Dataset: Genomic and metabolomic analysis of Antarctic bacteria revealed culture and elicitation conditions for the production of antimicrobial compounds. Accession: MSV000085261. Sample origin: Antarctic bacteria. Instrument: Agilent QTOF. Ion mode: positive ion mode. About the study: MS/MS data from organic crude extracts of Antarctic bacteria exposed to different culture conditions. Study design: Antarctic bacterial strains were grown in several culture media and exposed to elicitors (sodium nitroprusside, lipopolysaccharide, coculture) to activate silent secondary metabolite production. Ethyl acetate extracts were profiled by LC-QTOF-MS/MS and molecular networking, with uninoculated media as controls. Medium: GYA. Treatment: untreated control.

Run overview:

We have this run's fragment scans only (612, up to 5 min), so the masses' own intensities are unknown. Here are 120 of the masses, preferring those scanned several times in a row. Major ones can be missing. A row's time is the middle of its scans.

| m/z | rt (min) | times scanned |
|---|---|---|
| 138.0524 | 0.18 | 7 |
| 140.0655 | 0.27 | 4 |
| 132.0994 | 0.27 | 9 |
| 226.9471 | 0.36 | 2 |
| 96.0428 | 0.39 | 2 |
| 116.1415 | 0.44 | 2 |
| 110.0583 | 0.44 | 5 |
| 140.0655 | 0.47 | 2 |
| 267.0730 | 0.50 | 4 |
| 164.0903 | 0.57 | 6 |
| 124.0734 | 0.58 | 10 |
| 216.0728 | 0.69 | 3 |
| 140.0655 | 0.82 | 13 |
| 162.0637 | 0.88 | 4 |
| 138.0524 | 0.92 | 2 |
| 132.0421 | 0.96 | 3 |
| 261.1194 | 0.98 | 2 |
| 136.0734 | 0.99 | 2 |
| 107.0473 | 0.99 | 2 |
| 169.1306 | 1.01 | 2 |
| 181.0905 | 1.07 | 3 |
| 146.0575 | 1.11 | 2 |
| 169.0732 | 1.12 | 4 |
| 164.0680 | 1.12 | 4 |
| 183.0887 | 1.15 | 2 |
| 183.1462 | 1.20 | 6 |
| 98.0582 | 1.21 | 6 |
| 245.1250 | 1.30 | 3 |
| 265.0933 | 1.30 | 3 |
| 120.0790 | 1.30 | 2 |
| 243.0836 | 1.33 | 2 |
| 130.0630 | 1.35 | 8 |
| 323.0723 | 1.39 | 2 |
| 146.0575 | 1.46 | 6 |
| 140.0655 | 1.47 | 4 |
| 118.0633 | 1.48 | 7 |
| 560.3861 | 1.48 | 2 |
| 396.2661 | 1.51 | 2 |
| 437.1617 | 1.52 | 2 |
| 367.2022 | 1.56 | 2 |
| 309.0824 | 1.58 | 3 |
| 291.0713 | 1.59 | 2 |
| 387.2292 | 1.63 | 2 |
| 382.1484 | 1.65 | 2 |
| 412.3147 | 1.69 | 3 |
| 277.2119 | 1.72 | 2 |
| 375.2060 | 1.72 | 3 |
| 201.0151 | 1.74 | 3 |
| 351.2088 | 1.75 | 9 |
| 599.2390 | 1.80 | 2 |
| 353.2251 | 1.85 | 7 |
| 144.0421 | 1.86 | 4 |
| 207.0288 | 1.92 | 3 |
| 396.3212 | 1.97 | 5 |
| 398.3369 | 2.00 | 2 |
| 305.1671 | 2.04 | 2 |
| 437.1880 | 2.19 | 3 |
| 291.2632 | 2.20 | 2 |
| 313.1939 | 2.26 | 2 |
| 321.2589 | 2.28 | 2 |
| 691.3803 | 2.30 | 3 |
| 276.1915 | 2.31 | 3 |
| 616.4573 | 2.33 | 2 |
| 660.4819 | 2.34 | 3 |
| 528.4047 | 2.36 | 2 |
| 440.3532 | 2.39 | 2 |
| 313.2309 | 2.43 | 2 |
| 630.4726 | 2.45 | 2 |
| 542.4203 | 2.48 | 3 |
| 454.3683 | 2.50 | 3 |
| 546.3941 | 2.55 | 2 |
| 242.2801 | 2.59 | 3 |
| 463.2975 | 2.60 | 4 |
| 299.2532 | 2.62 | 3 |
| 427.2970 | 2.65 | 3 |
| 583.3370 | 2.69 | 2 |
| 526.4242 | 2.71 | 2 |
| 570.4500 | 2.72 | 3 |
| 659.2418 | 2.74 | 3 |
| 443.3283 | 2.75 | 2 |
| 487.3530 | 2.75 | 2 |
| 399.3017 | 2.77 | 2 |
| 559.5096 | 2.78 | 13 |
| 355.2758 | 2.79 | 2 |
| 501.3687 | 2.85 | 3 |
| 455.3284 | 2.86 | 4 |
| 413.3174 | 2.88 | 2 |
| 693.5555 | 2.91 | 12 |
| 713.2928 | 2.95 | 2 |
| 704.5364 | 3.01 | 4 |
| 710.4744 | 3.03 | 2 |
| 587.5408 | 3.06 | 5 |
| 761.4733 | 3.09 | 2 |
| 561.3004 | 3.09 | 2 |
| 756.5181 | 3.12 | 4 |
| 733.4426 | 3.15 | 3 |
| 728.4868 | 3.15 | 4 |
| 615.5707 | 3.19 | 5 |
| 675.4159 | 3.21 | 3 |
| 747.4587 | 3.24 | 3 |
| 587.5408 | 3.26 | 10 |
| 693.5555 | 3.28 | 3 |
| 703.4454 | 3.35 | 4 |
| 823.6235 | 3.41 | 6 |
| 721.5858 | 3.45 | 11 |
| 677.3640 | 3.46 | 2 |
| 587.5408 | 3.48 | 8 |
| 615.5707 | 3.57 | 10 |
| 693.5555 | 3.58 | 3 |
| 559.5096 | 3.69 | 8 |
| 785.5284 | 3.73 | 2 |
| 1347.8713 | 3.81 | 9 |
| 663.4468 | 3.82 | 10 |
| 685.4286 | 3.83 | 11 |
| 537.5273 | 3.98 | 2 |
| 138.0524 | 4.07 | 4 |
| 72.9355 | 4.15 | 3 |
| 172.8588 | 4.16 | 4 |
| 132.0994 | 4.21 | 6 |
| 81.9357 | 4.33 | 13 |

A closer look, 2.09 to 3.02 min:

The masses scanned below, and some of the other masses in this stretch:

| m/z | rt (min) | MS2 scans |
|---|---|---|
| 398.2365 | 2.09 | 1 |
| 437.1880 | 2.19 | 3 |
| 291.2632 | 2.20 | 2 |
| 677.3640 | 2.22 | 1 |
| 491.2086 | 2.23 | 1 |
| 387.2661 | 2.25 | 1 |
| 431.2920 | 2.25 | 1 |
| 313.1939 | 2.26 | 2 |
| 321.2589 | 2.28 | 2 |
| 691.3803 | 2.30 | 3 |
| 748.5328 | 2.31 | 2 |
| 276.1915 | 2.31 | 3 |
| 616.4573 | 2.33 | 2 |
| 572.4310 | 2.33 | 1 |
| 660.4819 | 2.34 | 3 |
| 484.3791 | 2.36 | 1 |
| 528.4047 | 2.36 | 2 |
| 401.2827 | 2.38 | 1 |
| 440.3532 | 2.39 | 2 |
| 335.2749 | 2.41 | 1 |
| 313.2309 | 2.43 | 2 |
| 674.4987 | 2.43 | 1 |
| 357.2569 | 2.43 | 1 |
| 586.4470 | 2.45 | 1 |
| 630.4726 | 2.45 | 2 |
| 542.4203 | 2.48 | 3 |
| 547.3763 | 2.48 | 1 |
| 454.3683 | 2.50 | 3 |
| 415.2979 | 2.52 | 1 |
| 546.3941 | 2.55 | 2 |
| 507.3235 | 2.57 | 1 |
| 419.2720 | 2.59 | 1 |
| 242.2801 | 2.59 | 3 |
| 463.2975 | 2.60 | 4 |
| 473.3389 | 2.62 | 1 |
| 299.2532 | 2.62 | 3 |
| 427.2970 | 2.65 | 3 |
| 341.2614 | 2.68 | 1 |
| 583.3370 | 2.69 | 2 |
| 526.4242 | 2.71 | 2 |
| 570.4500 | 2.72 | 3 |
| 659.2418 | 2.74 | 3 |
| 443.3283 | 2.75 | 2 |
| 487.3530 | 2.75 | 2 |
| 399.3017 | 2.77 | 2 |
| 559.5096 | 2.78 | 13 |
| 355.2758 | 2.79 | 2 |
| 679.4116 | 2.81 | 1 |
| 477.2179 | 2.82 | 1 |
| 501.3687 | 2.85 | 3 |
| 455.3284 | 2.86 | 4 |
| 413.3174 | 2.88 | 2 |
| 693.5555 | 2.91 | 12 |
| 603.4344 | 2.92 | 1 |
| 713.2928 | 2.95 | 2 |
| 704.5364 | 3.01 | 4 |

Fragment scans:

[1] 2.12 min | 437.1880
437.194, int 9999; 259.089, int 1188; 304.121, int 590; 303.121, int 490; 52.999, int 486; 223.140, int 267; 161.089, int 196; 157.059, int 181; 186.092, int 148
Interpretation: Tentative composition C24H30NaO6+. This ion alone may not settle the call.

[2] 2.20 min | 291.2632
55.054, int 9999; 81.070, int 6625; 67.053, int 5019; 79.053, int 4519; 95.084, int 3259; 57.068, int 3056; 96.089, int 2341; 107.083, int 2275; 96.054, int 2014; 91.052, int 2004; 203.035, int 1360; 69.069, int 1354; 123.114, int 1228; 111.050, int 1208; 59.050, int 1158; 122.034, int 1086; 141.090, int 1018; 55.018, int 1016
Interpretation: Small ions: 81.070 C6H9+, 69.069 C5H9+, 59.050 C3H7O+, 55.054 C4H7+, 55.018 C3H3O+. No formula scored well. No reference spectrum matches.

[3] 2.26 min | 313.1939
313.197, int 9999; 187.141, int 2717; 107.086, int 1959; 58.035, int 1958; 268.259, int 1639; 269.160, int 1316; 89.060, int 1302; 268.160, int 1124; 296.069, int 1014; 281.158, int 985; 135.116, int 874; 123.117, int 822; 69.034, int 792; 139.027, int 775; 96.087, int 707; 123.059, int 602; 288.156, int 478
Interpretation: Small ions: 123.117 C9H15+, 107.086 C8H11+, 89.060 C4H9O2+. Commonly read as 89.060 (polyethylene glycol unit), though other structures fit. No formula scored well. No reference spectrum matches.

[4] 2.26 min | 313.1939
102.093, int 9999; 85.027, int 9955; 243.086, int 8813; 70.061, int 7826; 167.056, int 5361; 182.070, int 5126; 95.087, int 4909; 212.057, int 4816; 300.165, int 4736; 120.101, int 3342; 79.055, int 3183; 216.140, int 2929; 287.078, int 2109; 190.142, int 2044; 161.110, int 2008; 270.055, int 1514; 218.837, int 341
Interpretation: Small ions: 120.101 C5H14NO2+, 79.055 C6H7+. No formula scored well. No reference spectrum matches.

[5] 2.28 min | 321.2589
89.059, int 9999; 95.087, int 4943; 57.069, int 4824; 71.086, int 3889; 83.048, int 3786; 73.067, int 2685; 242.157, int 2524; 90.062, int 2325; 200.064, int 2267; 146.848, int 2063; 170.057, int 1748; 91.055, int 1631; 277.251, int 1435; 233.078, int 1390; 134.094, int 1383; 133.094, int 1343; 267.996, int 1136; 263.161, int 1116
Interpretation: Likely formula C17H36O5 ([M+H]+, ion C17H37O5+). A better scan would help confirm this.
Ranked candidates for C17H36O5 [M+H]+: 2-[2-[2-(2-nonoxyethoxy)ethoxy]ethoxy]ethanol, CCCCCCCCCOCCOCCOCCOCCO: 33% | 2-[2-[2-[2-(3-methyloctoxy)ethoxy]ethoxy]ethoxy]ethanol, CCCCCC(C)CCOCCOCCOCCOCCO: 3% | something else: 64%
Fragment ions: 91.055 C7H7+ | 83.048 C5H7O+ | 71.086 C5H11+ | 57.069 C4H9+

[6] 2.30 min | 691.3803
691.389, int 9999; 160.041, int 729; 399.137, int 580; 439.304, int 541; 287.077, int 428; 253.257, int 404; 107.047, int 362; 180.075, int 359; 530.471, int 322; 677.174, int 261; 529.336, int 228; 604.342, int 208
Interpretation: Tentative composition C32H60NaO14+. A better scan would help confirm this.

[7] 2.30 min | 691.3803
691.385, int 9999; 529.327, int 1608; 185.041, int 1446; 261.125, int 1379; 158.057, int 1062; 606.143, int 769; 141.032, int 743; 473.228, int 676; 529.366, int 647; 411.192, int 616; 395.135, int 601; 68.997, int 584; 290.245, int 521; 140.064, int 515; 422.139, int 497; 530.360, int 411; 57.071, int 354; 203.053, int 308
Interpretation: Losses from the precursor: C6H10O5 to 529.327. Small ions: 57.071 C4H9+. No formula scored well. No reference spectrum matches.

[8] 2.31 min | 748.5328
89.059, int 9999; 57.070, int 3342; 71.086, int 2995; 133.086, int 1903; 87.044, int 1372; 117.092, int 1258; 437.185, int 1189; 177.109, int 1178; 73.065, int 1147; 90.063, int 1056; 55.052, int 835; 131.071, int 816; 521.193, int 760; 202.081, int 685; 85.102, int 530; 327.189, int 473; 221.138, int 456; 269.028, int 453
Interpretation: Tentatively CCCCCCCCCCOCCOCCOCCOCCOCCOCCOCCOCCOCCOCCOCCOCCOCCO or a related isomer (C36H74O14, [M+NH4]+).
Fragment ions: 437.185 C15H33O14+ | 221.138 C10H21O5+ | 133.086 C6H13O3+ | 131.071 C6H11O3+ | 89.059 C4H9O2+ | 87.044 C4H7O2+ | 85.102 C6H13+ | 73.065 C4H9O+ | 71.086 C5H11+ | 57.070 C4H9+

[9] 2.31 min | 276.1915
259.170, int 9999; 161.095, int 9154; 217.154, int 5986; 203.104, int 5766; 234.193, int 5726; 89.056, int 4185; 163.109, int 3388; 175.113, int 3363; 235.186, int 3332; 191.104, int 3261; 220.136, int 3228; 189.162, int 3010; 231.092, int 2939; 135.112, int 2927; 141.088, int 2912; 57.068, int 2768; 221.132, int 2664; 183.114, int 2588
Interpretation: Small ions: 57.068 C4H9+. No formula scored well. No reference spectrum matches.

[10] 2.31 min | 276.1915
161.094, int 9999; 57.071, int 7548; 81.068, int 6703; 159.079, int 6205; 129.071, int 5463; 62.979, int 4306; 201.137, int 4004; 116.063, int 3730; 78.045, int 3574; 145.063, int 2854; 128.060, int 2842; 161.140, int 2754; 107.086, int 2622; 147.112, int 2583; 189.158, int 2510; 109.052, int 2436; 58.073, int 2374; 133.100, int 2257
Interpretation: Small ions: 107.086 C8H11+, 57.071 C4H9+. Tentative formulas, best first: C12H26N3O4+ 0.09. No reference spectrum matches.

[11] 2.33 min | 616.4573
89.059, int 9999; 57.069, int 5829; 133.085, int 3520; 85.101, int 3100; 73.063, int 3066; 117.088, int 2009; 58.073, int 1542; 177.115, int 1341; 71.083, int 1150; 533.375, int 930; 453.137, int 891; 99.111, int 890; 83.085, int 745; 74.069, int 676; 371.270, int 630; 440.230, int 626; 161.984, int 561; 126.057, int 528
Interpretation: Likely formula C30H62O11 ([M+NH4]+, ion C30H66NO11+). A better scan would help confirm this.
Ranked candidates for C30H62O11 [M+NH4]+: CCCCCCCCCCOCCOCCOCCOCCOCCOCCOCCOCCOCCOCCO: 27% | CCCCCCCCCCCCOOCCOCCOCCOCCOCCOCCOCCOCCOCCO: 3% | CCCCCCCCCCC(O)COCCOCCOCCOCCOCCOCCOCCOCCOCCO: 3% | CCCCCCOCCOCCOCCOCCOCCOCCOCCOCCOCCOCCOCCCC: 3% | something else: 64%
Fragment ions: 133.085 C6H13O3+ | 89.059 C4H9O2+ | 85.101 C6H13+ | 83.085 C6H11+ | 57.069 C4H9+

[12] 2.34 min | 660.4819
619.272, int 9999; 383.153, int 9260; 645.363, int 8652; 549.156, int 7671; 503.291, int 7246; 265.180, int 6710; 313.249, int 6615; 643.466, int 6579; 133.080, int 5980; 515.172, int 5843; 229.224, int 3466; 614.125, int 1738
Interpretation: Tentative composition C32H70NO12+. A better scan would help confirm this.

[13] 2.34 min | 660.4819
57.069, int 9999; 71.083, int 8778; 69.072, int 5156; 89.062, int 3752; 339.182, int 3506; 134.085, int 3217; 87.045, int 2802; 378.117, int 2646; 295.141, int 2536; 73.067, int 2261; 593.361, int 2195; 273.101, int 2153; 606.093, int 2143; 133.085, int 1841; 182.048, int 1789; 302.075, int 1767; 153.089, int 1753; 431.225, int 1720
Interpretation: Ion formula C32H70NO12+; adduct and structure open. A better scan would help confirm this. Much of the strong signal is not assigned to this ion.

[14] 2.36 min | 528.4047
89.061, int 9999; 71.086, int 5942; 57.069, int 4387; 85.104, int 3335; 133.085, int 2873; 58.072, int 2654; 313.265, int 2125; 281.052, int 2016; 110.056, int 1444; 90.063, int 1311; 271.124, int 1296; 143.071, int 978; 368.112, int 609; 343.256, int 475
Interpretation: Tentatively CCCCCCCCCCOCCOCCOCCOCCOCCOCCOCCOCCO or a related isomer (C26H54O9, [M+NH4]+). A better scan would help confirm this.
Fragment ions: 143.071 C7H11O3+ | 133.085 C6H13O3+ | 89.061 C4H9O2+ | 71.086 C5H11+ | 57.069 C4H9+

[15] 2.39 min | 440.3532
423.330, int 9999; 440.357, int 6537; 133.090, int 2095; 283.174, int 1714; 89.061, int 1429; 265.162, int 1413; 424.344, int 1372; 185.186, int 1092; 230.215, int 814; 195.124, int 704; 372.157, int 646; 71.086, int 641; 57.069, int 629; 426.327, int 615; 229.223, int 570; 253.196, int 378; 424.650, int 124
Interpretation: Likely formula C22H46O7 ([M+NH4]+, ion C22H50NO7+). A better scan would help confirm this.
Ranked candidates for C22H46O7 [M+NH4]+: CCCCCCCCCCOCCOCCOCCOCCOCCOCCO: 41% | CC(C)CCCCCCCOCCOCCOCCOCCOCCOCCO: 5% | something else: 54%
Fragment ions: 440.357 precursor | 423.330 C22H47O7+ (loss of NH3) | 283.174 C12H27O7+ | 195.124 C8H19O5+ | 89.061 C4H9O2+ | 71.086 C5H11+ | 57.069 C4H9+

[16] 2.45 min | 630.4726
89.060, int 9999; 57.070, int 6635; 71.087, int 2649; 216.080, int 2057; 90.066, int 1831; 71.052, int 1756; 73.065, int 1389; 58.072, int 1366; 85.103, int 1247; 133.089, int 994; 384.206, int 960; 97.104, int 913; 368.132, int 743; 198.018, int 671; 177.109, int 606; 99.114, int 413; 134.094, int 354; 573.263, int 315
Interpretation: Tentatively CCCCCCCCCCCOCCOCCOCCOCCOCCOCCOCCOCCOCCOCCO or a related isomer (C31H64O11, [M+NH4]+). Likely class: Organooxygen compounds.
Fragment ions: 89.060 C4H9O2+ | 73.065 C4H9O+ | 71.087 C5H11+ | 57.070 C4H9+

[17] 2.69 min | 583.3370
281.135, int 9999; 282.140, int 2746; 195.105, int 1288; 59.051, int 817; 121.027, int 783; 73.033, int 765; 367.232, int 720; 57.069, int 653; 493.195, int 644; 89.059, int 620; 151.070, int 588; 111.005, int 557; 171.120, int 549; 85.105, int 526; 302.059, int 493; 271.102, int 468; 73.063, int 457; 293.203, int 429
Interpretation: Small ions: 89.059 C4H9O2+, 57.069 C4H9+. No formula scored well. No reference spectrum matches.

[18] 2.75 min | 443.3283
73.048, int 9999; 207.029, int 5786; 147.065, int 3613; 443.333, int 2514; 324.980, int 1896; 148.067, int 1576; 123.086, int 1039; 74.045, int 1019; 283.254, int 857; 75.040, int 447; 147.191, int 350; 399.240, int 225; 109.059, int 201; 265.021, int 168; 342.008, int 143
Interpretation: Likely siloxane background ion.

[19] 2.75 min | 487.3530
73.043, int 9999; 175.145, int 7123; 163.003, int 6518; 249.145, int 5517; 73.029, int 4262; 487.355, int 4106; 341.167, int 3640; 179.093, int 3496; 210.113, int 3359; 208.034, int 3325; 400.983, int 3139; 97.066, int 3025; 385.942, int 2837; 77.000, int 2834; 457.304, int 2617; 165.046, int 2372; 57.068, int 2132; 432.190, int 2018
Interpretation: Small ions: 97.066 C6H9O+, 73.029 C3H5O2+, 57.068 C4H9+. No formula scored well. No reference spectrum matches.

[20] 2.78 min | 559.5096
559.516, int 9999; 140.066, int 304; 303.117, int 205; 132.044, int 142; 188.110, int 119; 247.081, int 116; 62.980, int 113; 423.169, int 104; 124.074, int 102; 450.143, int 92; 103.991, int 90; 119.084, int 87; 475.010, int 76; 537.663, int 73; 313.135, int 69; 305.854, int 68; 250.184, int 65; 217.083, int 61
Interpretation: Tentative composition C34H68N2NaO2+. This ion alone may not settle the call.

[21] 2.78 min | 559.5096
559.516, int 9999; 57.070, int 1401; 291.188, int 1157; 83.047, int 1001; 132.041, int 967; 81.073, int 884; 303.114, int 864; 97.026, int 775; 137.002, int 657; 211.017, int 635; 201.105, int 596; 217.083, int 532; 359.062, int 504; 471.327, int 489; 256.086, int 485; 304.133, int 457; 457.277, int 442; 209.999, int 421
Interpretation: Tentative composition C34H68N2NaO2+. This ion alone may not settle the call.

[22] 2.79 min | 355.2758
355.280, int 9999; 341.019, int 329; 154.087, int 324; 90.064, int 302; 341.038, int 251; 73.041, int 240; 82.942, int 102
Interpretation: Likely siloxane background ion. A better scan would help confirm this.

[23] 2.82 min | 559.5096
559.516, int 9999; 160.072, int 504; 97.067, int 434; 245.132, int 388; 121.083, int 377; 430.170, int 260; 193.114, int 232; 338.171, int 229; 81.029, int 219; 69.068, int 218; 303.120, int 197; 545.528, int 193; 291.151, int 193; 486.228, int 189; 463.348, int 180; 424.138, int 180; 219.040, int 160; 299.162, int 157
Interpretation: Tentative composition C34H68N2NaO2+. This ion alone may not settle the call.

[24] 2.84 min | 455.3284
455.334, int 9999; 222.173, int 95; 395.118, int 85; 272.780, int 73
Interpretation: Tentative composition C24H48NaO6+. A better scan would help confirm this.

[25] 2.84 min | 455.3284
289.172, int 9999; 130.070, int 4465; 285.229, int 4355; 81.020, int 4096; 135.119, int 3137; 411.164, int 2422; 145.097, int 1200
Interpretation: Tentative composition C24H48NaO6+. A better scan would help confirm this. Much of the strong signal is not assigned to this ion.

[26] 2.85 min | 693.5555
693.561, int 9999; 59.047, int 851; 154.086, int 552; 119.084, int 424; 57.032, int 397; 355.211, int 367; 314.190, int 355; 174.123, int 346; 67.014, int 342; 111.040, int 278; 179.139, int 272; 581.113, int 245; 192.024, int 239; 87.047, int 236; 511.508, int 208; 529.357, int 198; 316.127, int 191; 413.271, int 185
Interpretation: Small ions: 57.032 C3H5O+. No formula scored well. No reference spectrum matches.

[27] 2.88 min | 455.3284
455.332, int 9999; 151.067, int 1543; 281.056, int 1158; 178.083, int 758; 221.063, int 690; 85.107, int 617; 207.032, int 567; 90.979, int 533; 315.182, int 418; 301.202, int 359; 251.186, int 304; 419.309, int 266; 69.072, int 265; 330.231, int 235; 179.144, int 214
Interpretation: Tentative composition C24H48NaO6+. A better scan would help confirm this.

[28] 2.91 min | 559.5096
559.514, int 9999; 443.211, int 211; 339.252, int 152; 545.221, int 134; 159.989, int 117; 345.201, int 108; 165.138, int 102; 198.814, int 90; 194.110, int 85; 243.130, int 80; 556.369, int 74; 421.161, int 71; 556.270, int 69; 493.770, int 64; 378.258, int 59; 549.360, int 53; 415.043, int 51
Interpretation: Tentative composition C34H68N2NaO2+. This ion alone may not settle the call.

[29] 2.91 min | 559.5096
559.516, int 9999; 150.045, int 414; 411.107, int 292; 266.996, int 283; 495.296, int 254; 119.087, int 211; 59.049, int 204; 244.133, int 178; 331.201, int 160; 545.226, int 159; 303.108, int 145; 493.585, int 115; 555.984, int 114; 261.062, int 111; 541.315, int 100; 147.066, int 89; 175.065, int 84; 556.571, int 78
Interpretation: Tentative composition C34H68N2NaO2+. This ion alone may not settle the call.

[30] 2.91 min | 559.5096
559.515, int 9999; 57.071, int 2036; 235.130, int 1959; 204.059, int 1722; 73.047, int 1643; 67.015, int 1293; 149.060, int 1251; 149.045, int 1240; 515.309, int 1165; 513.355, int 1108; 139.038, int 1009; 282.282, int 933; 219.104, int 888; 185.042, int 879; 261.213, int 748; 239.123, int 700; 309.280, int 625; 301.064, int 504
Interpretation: Tentative composition C34H68N2NaO2+. This ion alone may not settle the call.

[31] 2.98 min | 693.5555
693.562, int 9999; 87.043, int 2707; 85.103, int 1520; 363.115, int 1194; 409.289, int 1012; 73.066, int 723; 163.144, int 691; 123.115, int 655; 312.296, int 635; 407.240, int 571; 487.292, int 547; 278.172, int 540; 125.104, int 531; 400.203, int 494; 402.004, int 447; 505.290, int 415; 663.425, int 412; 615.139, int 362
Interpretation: Small ions: 87.043 C4H7O2+, 73.066 C4H9O+. No formula scored well. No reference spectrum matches.

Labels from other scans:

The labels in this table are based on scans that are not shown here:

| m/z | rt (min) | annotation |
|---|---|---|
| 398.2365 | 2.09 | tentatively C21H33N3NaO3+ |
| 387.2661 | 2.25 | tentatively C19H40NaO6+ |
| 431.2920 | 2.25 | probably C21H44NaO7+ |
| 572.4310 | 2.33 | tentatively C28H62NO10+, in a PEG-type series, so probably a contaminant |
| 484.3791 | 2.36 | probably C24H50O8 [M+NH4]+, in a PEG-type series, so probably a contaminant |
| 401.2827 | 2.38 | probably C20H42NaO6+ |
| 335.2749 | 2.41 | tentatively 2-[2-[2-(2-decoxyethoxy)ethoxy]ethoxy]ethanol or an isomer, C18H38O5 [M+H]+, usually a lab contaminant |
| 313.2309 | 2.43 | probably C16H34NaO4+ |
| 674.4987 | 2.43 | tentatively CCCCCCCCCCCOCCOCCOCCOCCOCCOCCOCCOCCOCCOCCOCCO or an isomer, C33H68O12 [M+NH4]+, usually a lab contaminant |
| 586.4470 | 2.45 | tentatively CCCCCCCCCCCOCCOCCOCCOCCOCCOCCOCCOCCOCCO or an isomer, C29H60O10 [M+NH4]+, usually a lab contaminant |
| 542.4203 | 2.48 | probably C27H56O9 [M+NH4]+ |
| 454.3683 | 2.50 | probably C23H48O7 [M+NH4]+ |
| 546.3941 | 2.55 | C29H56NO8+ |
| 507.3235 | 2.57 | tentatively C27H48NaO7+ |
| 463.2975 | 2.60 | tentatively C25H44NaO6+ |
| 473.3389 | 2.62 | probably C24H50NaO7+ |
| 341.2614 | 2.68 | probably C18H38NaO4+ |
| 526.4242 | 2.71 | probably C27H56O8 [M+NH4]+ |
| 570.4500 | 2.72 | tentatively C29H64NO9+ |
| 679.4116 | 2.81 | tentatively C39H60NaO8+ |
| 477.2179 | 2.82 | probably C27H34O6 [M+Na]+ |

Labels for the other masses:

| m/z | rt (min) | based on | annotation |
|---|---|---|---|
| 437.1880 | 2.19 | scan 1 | tentatively C24H30NaO6+ |
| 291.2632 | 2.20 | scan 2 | unknown |
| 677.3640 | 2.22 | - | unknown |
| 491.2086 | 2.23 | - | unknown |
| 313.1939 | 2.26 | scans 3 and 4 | unknown |
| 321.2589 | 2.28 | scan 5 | probably C17H36O5 [M+H]+ |
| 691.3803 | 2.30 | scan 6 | tentatively C32H60NaO14+ |
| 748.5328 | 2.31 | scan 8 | tentatively CCCCCCCCCCOCCOCCOCCOCCOCCOCCOCCOCCOCCOCCOCCOCCOCCO or an isomer, C36H74O14 [M+NH4]+, usually a lab contaminant |
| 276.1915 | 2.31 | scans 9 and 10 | unknown |
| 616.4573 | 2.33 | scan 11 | probably C30H62O11 [M+NH4]+, in a PEG-type series, so probably a contaminant |
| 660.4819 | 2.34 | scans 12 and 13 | tentatively C32H70NO12+, in a PEG-type series, so probably a contaminant |
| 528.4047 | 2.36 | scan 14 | tentatively CCCCCCCCCCOCCOCCOCCOCCOCCOCCOCCOCCO or an isomer, C26H54O9 [M+NH4]+, usually a lab contaminant |
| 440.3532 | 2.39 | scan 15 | probably C22H46O7 [M+NH4]+, in a PEG-type series, so probably a contaminant |
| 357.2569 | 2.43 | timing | probably [M+Na]+ of the molecule that gives 335.2749 (C18H38O5), usually a lab contaminant |
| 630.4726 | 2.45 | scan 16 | tentatively CCCCCCCCCCCOCCOCCOCCOCCOCCOCCOCCOCCOCCOCCO or an isomer, C31H64O11 [M+NH4]+, usually a lab contaminant |
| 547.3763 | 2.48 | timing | probably [M+Na]+ of the molecule that gives 542.4203 (C27H56O9) |
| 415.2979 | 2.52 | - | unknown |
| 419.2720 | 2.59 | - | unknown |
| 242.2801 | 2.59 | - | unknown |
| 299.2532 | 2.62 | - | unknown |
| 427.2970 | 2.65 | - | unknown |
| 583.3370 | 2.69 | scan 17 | unknown |
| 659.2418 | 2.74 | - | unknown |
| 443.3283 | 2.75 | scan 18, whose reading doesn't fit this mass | unknown |
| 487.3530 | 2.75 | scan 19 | unknown |
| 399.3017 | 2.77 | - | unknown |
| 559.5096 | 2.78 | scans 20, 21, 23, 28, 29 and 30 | tentatively C34H68N2NaO2+ |
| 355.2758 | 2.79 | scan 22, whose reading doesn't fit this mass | unknown |
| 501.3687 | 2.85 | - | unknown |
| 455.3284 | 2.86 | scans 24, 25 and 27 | tentatively C24H48NaO6+ |
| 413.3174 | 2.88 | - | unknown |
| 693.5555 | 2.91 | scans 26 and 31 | unknown |
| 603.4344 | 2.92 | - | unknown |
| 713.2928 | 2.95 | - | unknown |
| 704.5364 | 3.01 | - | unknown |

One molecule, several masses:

- At 2.41 min, 2 masses probably come from one molecule, tentatively 2-[2-[2-(2-decoxyethoxy)ethoxy]ethoxy]ethanol or an isomer (C18H38O5), usually a lab contaminant: 335.2749 [M+H]+ and 357.2569 [M+Na]+.
- At 2.48 min, 2 masses probably come from one molecule, C27H56O9: 542.4203 [M+NH4]+ and 547.3763 [M+Na]+.